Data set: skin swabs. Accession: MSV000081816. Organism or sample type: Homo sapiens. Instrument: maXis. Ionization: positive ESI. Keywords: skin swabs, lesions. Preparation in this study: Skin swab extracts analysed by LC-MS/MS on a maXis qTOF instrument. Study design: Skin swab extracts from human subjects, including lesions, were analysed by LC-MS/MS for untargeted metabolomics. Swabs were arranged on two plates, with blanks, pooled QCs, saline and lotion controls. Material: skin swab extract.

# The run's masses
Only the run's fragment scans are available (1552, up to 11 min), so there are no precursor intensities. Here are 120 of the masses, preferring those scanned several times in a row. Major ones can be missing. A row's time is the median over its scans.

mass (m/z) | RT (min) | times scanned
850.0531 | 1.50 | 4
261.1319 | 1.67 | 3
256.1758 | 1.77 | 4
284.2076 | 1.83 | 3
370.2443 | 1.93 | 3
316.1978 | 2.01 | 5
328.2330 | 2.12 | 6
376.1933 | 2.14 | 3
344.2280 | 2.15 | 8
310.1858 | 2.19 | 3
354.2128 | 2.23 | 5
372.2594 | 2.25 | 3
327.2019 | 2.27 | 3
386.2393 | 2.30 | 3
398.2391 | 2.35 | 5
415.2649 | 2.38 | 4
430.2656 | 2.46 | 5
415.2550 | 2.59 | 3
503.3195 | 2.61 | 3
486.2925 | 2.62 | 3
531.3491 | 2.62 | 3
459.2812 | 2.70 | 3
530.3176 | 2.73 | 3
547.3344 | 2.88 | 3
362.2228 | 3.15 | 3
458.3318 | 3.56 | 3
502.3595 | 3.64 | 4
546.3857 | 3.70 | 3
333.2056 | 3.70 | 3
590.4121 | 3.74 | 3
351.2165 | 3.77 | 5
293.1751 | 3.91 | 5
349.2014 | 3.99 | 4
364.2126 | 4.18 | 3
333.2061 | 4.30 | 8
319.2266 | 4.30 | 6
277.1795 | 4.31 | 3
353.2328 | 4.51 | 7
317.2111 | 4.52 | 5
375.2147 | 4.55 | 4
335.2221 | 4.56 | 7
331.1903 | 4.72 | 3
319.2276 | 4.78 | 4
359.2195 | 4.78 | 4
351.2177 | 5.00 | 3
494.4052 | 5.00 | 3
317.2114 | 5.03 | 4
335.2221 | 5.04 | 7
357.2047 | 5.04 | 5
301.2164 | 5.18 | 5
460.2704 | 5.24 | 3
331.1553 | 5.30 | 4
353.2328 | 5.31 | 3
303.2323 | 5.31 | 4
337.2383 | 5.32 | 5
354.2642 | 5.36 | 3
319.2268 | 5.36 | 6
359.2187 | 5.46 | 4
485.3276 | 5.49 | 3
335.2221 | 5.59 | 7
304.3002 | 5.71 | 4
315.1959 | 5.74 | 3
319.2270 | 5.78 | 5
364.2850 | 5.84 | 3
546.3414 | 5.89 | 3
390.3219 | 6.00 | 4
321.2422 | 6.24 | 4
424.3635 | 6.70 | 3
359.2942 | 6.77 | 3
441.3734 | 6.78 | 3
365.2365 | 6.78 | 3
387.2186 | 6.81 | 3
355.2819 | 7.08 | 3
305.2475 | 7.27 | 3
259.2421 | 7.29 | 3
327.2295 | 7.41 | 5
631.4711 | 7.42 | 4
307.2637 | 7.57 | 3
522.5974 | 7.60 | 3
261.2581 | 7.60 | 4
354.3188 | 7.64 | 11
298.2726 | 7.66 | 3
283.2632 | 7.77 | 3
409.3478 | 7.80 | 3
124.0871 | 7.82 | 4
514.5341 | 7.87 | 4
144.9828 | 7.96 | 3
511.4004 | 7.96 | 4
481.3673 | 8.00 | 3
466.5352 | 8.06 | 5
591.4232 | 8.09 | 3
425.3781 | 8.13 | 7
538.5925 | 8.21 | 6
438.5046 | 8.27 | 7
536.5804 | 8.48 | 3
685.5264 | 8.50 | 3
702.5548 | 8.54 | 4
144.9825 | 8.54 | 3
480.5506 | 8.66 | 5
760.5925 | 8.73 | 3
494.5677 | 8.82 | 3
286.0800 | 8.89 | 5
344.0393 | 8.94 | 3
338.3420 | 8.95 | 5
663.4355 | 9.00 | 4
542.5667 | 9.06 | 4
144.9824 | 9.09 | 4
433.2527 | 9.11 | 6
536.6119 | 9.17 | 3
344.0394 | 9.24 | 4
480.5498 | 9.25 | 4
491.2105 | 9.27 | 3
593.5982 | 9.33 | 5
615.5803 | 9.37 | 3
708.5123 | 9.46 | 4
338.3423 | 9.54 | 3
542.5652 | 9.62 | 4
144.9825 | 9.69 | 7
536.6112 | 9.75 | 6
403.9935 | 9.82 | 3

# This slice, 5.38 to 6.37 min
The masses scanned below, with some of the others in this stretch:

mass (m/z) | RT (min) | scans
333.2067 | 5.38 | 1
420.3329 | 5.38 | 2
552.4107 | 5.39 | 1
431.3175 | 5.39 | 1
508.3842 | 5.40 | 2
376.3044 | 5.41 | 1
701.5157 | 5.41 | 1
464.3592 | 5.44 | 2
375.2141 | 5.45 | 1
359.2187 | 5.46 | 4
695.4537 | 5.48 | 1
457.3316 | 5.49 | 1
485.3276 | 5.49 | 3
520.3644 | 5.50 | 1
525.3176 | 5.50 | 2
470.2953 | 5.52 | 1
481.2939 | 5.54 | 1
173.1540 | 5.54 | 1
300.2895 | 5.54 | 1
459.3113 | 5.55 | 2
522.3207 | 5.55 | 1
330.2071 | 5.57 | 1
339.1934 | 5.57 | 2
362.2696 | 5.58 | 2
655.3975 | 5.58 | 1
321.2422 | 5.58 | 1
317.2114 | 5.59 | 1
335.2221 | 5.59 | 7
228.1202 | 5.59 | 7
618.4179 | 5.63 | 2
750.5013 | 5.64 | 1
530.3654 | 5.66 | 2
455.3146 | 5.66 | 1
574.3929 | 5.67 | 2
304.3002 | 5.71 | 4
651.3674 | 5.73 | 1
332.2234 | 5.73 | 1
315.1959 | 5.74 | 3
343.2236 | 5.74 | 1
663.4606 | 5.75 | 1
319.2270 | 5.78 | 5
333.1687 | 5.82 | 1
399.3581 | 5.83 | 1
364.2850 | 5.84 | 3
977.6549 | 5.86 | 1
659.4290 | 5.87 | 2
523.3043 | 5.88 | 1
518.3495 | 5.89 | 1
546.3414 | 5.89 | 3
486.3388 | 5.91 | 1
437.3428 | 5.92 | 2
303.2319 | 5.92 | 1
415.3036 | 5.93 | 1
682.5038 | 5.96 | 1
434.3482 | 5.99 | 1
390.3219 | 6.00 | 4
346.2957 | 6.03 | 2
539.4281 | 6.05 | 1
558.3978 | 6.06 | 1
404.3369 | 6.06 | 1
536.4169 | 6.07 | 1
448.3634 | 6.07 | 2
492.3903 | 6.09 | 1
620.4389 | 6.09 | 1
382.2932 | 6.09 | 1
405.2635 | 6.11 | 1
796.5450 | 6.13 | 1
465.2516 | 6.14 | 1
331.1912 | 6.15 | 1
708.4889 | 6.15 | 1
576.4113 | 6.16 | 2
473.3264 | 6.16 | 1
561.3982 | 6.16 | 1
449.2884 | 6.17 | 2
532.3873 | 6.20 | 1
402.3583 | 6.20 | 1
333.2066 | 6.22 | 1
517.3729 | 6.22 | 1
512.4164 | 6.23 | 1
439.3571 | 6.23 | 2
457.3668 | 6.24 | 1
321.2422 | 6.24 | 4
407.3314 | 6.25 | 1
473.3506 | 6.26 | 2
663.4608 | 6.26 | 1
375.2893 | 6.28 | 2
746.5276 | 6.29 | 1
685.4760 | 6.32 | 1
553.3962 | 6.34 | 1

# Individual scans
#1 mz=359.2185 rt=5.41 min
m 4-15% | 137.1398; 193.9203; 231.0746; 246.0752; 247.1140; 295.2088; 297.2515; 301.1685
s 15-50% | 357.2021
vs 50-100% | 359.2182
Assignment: Best ion formula, uncertain: C20H32NaO4+. A better scan would help confirm this.

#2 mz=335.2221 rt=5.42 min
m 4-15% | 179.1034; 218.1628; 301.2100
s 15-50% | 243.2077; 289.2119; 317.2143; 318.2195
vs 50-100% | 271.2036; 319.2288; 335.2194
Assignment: Ion formula C20H31O4+; adduct and structure open. Confidence 0.99.
Fragment ions:
- 335.2194 C20H31O4+ (precursor)
- 317.2143 C20H29O3+
- 271.2036 C19H27O+
- 243.2077 C18H27+

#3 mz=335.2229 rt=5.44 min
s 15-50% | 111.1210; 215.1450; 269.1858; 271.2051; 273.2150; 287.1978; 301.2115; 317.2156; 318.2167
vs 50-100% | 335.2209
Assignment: Ion C20H31O4+, likely [M+H]+ of C20H30O4; structure open. Confidence 0.70.
Fragment ions:
- 335.2209 C20H31O4+ (precursor)
- 287.1978 C19H27O2+
- 271.2051 C19H27O+
- 215.1450 C15H19O+

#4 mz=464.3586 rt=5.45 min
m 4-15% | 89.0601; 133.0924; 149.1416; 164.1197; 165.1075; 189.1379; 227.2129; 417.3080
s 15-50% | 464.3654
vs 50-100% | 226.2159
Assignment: Likely CCCCCCCCCCCC(=O)NCCOCCOCCOCCOCCOCCO or a close isomer (C24H49NO7, [M+H]+). A better scan would help confirm this. Confidence 0.74.
Fragment ions:
- 226.2159 C14H28NO+

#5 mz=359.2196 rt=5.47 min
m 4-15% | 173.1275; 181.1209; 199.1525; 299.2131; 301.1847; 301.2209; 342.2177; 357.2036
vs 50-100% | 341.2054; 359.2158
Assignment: Ion C20H32NaO4+, likely [M+Na]+ of C20H32O4; structure open. Confidence 0.81.
Fragment ions:
- 359.2158 C20H32NaO4+ (precursor)
- 341.2054 C20H30NaO3+

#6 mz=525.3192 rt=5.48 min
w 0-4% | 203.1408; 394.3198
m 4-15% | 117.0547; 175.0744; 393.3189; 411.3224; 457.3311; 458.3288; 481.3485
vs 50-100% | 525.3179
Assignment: Best ion formula, uncertain: C30H46NaO6+. Another ion of the same compound would help confirm this. Confidence 0.83.
Fragment ions:
- 525.3179 C30H46NaO6+ (precursor)
- 393.3189 C28H41O+
- 117.0547 C5H9O3+

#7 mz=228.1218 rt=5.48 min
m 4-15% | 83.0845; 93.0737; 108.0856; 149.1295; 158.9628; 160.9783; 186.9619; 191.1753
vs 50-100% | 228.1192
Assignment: Best ion formula, uncertain: C9H19NNaO4+. Another ion of the same compound would help confirm this.

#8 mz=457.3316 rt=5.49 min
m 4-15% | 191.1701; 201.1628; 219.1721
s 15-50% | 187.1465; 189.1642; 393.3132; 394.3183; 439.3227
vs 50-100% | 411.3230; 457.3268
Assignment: Ion formula C29H45O4+; adduct and structure open. Confidence 0.98.
Fragment ions:
- 457.3268 C29H45O4+ (precursor)
- 439.3227 C29H43O3+
- 411.3230 C28H43O2+
- 393.3132 C28H41O+
- 219.1721 C15H23O+
- 201.1628 C15H21+
- 189.1642 C14H21+
- 187.1465 C14H19+

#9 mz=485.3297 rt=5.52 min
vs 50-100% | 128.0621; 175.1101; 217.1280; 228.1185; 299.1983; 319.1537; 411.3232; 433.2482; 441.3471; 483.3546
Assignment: Best ion formula, uncertain: C30H45O5+. A better scan would help confirm this. Much of the strong signal is not assigned to this ion.

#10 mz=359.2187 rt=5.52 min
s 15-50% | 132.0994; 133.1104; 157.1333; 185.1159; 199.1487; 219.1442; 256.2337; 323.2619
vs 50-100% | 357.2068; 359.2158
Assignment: Best ion formula, uncertain: C20H32NaO4+. A better scan would help confirm this.

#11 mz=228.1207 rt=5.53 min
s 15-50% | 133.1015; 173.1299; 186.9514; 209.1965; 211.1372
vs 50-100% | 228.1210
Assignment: Ion formula C9H19NNaO4+; adduct and structure open. Another ion of the same compound would help confirm this.

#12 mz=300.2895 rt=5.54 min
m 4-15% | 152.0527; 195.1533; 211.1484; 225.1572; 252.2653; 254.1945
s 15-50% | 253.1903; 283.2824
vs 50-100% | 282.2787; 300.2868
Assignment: Ion formula C18H38NO2+; adduct and structure open. Confidence 0.98.
Fragment ions:
- 300.2868 C18H38NO2+ (precursor)
- 282.2787 C18H36NO+
- 252.2653 C17H34N+
Ranked candidates for C18H37NO2 [M+H]+:
- 3-dehydro-sphinganine, CCCCCCCCCCCCCCCC(=O)C(N)CO: 0.10
- something else: 0.90

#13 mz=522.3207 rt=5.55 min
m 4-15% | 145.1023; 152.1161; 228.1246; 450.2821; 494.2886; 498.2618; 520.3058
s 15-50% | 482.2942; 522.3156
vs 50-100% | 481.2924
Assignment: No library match. Formula candidates: C32H44NO5+, score 0.26. Losses from the precursor: C2H4 to 494.2886.

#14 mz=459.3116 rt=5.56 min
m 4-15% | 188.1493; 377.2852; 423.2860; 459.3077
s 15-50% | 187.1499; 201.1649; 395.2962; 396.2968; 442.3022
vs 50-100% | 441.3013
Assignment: Ion C28H43O5+, likely [M+H]+ of C28H42O5; structure open. Confidence 0.73.
Fragment ions:
- 459.3077 C28H43O5+ (precursor)
- 441.3013 C28H41O4+
- 423.2860 C28H39O3+
- 395.2962 C27H39O2+
- 377.2852 C27H37O+
- 201.1649 C15H21+
- 187.1499 C14H19+

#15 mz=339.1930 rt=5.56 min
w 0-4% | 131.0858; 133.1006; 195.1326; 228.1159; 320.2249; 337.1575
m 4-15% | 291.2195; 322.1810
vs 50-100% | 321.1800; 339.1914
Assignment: Ion C20H28NaO3+, likely [M+Na]+ of C20H28O3; structure open. A better scan would help confirm this. Confidence 0.82.
Fragment ions:
- 339.1914 C20H28NaO3+ (precursor)
- 321.1800 C20H26NaO2+
- 133.1006 C10H13+
- 131.0858 C10H11+
Ranked candidates for C20H28O3 [M+Na]+:
- CC(C)(O)c1ccc2c(c1)CCC1C(C)(C(=O)O)CCCC21C: 0.16
- CC(C)c1ccc2c(c1)C(O)CC1C(C)(C(=O)O)CCCC21C: 0.08
- something else: 0.76

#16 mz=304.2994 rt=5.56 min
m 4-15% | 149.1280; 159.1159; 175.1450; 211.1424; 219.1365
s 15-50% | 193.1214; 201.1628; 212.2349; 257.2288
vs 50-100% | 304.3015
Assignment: Best ion formula, uncertain: C21H38N+. A better scan would help confirm this.

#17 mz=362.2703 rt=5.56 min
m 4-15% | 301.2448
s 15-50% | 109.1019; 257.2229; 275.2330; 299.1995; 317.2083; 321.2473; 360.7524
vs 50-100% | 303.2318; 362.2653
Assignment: Best ion formula, uncertain: C22H36NO3+. Confidence 0.74.
Fragment ions:
- 362.2653 C22H36NO3+ (precursor)
- 317.2083 C20H29O3+
- 303.2318 C20H31O2+
- 299.1995 C20H27O2+
- 109.1019 C8H13+

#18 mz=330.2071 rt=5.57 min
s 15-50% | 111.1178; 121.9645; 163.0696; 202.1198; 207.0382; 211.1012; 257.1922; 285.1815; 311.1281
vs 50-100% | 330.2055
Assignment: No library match. No formula scored well. By mass alone: 111.1178 C8H15+.

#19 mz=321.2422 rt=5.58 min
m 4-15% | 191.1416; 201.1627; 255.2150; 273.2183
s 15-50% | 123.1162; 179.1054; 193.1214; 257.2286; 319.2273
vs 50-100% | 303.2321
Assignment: Ion formula C20H33O3+; adduct and structure open. Confidence 1.00.
Fragment ions:
- 303.2321 C20H31O2+
- 273.2183 C19H29O+
- 257.2286 C19H29+
- 201.1627 C15H21+
- 193.1214 C12H17O2+
- 191.1416 C13H19O+
- 179.1054 C11H15O2+
- 123.1162 C9H15+

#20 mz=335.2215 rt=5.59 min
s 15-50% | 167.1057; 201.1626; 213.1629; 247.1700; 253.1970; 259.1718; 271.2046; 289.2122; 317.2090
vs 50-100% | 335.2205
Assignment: Ion formula C20H31O4+; adduct and structure open. Confidence 0.98.
Fragment ions:
- 335.2205 C20H31O4+ (precursor)
- 317.2090 C20H29O3+
- 271.2046 C19H27O+
- 259.1718 C17H23O2+
- 253.1970 C19H25+
- 247.1700 C16H23O2+
- 213.1629 C16H21+
- 201.1626 C15H21+
- 167.1057 C10H15O2+

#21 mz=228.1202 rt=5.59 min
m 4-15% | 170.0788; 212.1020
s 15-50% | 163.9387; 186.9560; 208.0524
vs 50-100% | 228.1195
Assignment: Best ion formula, uncertain: C9H19NNaO4+. Another ion of the same compound would help confirm this.

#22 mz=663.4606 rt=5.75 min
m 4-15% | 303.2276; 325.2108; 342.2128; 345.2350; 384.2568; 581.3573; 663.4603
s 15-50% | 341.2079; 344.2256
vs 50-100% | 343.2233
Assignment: Best ion formula, uncertain: C40H64NaO6+. Confidence 0.81.
Fragment ions:
- 663.4603 C40H64NaO6+ (precursor)
- 325.2108 C20H30NaO2+
- 303.2276 C18H32NaO2+

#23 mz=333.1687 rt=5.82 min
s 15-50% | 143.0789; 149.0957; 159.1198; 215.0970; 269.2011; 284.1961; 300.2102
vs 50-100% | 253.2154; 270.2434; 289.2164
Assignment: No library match. No formula scored well.

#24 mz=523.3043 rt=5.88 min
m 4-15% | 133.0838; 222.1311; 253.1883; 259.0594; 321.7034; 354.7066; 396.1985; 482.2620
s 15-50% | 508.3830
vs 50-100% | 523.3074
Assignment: Best ion formula, uncertain: C30H44NaO6+. Another ion of the same compound would help confirm this.

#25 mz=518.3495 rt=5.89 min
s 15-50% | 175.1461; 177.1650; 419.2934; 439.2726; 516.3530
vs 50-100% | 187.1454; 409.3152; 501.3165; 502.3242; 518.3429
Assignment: Best ion formula, uncertain: C30H48NO6+. Another ion of the same compound would help confirm this. Confidence 0.77.
Fragment ions:
- 518.3429 C30H48NO6+ (precursor)
- 501.3165 C30H45O6+
- 419.2934 C29H39O2+
- 177.1650 C13H21+
- 175.1461 C13H19+

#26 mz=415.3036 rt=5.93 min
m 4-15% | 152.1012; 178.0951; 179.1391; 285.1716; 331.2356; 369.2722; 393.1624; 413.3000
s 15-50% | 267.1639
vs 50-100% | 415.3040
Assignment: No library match. No formula scored well.

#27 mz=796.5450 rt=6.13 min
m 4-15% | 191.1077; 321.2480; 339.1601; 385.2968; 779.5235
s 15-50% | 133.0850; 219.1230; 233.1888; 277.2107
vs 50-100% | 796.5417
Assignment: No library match. No formula scored well. Losses from the precursor: NH3 to 779.5235.

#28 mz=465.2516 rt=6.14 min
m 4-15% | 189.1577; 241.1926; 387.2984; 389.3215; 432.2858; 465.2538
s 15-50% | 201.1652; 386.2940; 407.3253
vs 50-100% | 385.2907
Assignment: Tentatively CCCCCCCCCCCCOCCOCCOCCOCCOS(=O)(=O)O or a related isomer (C20H42O8S, [M+Na]+). A better scan would help confirm this. Confidence 0.52.
Fragment ions:
- 465.2538 C20H42NaO8S+ (precursor)
- 385.2907 C20H42NaO5+

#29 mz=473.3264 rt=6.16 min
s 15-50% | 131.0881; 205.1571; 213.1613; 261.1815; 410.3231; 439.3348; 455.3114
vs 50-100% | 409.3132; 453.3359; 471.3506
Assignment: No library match. No formula scored well. Losses from the precursor: H2S to 439.3348, CH2O2 + H2O to 409.3132.

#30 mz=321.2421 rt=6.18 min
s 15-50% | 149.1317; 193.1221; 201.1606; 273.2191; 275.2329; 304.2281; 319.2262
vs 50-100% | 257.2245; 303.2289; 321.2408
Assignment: Ion formula C20H33O3+; adduct and structure open. Confidence 0.99.
Fragment ions:
- 321.2408 C20H33O3+ (precursor)
- 303.2289 C20H31O2+
- 273.2191 C19H29O+
- 257.2245 C19H29+
- 193.1221 C12H17O2+
- 149.1317 C11H17+

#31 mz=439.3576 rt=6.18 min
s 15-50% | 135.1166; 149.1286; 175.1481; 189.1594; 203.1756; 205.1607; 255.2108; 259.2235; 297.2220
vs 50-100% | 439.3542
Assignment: Best ion formula, uncertain: C30H47O2+.

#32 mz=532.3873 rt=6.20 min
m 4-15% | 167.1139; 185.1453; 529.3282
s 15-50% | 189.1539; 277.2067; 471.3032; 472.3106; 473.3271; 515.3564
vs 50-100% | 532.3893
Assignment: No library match. No formula scored well. Losses from the precursor: NH3 to 515.3564.

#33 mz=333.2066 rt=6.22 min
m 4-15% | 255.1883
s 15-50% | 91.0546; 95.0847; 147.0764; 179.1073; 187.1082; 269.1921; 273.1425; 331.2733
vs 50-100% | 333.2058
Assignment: Best ion formula, uncertain: C20H29O4+.

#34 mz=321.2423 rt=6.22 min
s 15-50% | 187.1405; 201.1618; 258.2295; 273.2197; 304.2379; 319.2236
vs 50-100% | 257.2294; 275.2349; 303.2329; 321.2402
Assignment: Ion formula C20H33O3+; adduct and structure open.

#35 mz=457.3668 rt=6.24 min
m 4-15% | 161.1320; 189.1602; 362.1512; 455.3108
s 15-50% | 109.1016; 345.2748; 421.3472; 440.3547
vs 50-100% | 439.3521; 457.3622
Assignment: Ion formula C30H49O3+; adduct and structure open. Confidence 0.94.
Fragment ions:
- 457.3622 C30H49O3+ (precursor)
- 439.3521 C30H47O2+
- 421.3472 C30H45O+
- 345.2748 C23H37O2+
- 161.1320 C12H17+
- 109.1016 C8H13+

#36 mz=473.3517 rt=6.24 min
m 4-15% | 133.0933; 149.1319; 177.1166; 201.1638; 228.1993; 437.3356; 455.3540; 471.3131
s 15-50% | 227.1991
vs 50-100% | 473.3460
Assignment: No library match. No formula scored well.

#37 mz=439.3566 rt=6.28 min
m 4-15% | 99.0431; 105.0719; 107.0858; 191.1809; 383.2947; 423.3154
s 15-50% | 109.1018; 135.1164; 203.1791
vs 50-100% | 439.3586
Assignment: Ion formula C30H47O2+; adduct and structure open. Confidence 0.95.
Fragment ions:
- 439.3586 C30H47O2+ (precursor)
- 383.2947 C26H39O2+
- 203.1791 C15H23+
- 191.1809 C14H23+
- 135.1164 C10H15+
- 109.1018 C8H13+
- 107.0858 C8H11+
- 99.0431 C5H7O2+

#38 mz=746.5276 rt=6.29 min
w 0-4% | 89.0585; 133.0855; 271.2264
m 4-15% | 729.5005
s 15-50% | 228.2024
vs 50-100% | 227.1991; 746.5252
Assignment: Likely CCCCCCCCCCCC(=O)OCCOCCOCCOCCOCCOCCOCCOCCOCCOCCOCCOCCO or a close isomer (C36H72O14, [M+NH4]+). Confidence 0.72. Class: Fatty Acyls.
Fragment ions:
- 746.5252 C36H76NO14+ (precursor)
- 729.5005 C36H73O14+
- 227.1991 C14H27O2+

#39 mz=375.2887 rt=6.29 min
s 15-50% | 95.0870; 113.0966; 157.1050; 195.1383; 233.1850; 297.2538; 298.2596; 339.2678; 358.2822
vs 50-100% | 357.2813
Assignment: Ion formula C24H39O3+; adduct and structure open. Much of the strong signal is not assigned to this ion.

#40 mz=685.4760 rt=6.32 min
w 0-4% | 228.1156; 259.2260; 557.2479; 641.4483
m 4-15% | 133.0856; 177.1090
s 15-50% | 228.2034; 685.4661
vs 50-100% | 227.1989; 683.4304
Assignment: Tentatively CCCCCCCCCCCC(=O)OCCOCCOCCOCCOCCOCCOCCOCCOCCOCCOCCO or a related isomer (C34H68O13, [M+H]+). Confidence 0.56. Class: Fatty Acyls.
Fragment ions:
- 685.4661 C34H69O13+ (precursor)
- 227.1989 C14H27O2+
- 133.0856 C6H13O3+

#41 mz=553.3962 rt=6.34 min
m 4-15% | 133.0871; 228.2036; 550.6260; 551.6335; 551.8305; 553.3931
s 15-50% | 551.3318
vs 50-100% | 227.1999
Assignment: Best ion formula, uncertain: C28H57O10+. Another ion of the same compound would help confirm this. Confidence 0.73.
Fragment ions:
- 553.3931 C28H57O10+ (precursor)
- 227.1999 C14H27O2+
- 133.0871 C6H13O3+

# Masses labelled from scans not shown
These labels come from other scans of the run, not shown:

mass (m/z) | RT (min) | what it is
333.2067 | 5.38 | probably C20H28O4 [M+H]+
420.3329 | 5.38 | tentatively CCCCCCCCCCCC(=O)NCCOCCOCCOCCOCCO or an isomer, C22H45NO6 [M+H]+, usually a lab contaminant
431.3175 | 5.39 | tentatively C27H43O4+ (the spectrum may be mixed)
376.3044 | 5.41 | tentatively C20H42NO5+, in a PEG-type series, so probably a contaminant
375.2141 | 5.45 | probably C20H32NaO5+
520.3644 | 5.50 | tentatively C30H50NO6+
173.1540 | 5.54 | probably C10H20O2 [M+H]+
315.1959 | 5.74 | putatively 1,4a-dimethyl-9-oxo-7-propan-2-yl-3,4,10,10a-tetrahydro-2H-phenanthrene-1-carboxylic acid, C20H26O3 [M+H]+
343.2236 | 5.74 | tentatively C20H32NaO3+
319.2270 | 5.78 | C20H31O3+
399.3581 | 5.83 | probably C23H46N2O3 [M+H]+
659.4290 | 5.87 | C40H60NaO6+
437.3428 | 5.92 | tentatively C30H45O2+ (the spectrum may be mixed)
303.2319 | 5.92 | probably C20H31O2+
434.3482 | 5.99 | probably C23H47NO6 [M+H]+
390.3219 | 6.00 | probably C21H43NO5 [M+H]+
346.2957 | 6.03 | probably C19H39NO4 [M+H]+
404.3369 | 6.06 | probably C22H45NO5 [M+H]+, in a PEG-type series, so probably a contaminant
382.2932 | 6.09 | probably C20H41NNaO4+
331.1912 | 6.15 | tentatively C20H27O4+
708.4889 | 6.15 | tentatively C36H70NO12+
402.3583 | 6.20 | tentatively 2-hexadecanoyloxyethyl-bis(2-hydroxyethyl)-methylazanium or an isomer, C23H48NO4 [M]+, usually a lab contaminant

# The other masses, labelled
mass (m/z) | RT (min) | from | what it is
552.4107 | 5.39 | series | likely a PEG-type polymer or detergent, in a series 44.026 Da apart in neutral mass
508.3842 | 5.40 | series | likely a PEG-type polymer or detergent, in a series 44.026 Da apart in neutral mass
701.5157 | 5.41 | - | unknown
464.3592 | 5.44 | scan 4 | likely CCCCCCCCCCCC(=O)NCCOCCOCCOCCOCCOCCO or an isomer, C24H49NO7 [M+H]+, usually a lab contaminant
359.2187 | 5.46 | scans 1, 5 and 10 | probably C20H32O4 [M+Na]+
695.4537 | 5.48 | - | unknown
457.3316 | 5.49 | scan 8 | C29H45O4+
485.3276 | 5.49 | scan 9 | tentatively C30H45O5+ (the spectrum may be mixed)
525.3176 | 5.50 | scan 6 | tentatively C30H46NaO6+
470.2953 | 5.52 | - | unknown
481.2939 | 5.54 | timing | probably [M+Na]+ of the molecule that gives 459.3113 (C28H42O5)
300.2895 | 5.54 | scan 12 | C18H38NO2+
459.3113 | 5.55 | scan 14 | probably C28H42O5 [M+H]+
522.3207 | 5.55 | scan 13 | unknown
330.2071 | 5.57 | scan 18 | unknown
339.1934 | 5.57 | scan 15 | probably C20H28O3 [M+Na]+
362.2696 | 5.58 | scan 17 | tentatively C22H36NO3+
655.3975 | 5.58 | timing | probably [2M+Na]+ of the molecule that gives 339.1934 (C20H28O3)
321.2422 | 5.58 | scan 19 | C20H33O3+
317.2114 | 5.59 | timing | probably [M+H]+ of the molecule that gives 339.1934 (C20H28O3)
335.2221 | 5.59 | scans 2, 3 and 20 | probably C20H30O4 [M+H]+
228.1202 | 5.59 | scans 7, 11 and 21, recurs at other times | tentatively C9H19NNaO4+ (perhaps background, or a peak's tail)
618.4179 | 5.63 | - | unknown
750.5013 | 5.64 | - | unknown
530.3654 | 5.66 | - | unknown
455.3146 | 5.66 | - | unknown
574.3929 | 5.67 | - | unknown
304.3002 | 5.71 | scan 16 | tentatively C21H38N+
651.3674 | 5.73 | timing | probably [2M+Na]+ of the molecule that gives 315.1959 (C20H26O3)
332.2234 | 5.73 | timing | probably [M+NH4]+ of the molecule that gives 315.1959 (C20H26O3)
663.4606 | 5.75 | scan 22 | tentatively C40H64NaO6+
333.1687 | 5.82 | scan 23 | unknown
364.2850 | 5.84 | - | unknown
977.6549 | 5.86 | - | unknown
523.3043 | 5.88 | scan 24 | tentatively C30H44NaO6+
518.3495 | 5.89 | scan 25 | tentatively C30H48NO6+
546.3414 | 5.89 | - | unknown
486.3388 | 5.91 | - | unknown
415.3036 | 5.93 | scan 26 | unknown
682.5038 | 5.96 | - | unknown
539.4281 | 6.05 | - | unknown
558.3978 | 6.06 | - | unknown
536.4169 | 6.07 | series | likely a PEG-type polymer or detergent, in a series 44.026 Da apart in neutral mass
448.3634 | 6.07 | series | likely a PEG-type polymer or detergent, in a series 44.026 Da apart in neutral mass
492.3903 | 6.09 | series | likely a PEG-type polymer or detergent, in a series 44.026 Da apart in neutral mass
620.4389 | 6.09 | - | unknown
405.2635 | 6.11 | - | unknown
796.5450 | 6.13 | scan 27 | unknown
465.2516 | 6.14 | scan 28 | tentatively CCCCCCCCCCCCOCCOCCOCCOCCOS(=O)(=O)O or an isomer, C20H42O8S [M+Na]+, usually a lab contaminant
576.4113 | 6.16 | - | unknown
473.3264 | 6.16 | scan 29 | unknown
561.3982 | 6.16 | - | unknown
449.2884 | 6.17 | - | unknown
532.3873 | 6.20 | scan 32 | unknown
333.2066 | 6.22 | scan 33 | tentatively C20H29O4+
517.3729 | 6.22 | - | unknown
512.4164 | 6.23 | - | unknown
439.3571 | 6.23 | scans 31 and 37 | tentatively C30H47O2+
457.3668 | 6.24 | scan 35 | C30H49O3+
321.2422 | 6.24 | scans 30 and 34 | C20H33O3+
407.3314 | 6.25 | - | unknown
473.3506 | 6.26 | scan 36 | unknown
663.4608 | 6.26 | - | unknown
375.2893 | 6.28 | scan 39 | probably C24H39O3+ (the spectrum may be mixed)
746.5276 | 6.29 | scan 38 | likely CCCCCCCCCCCC(=O)OCCOCCOCCOCCOCCOCCOCCOCCOCCOCCOCCOCCO or an isomer, C36H72O14 [M+NH4]+, usually a lab contaminant
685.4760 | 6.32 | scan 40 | tentatively CCCCCCCCCCCC(=O)OCCOCCOCCOCCOCCOCCOCCOCCOCCOCCOCCO or an isomer, C34H68O13 [M+H]+, usually a lab contaminant
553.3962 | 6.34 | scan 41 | tentatively C28H57O10+

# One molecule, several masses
- At 5.55 min, 2 masses probably come from one molecule, C28H42O5: 459.3113 [M+H]+ and 481.2939 [M+Na]+.
- At 5.57 min, 3 masses probably come from one molecule, C20H28O3: 339.1934 [M+Na]+, 317.2114 [M+H]+ and 655.3975 [2M+Na]+.
- At 5.74 min, 3 masses probably come from one molecule, putatively 1,4a-dimethyl-9-oxo-7-propan-2-yl-3,4,10,10a-tetrahydro-2H-phenanthrene-1-carboxylic acid (C20H26O3): 315.1959 [M+H]+, 332.2234 [M+NH4]+ and 651.3674 [2M+Na]+.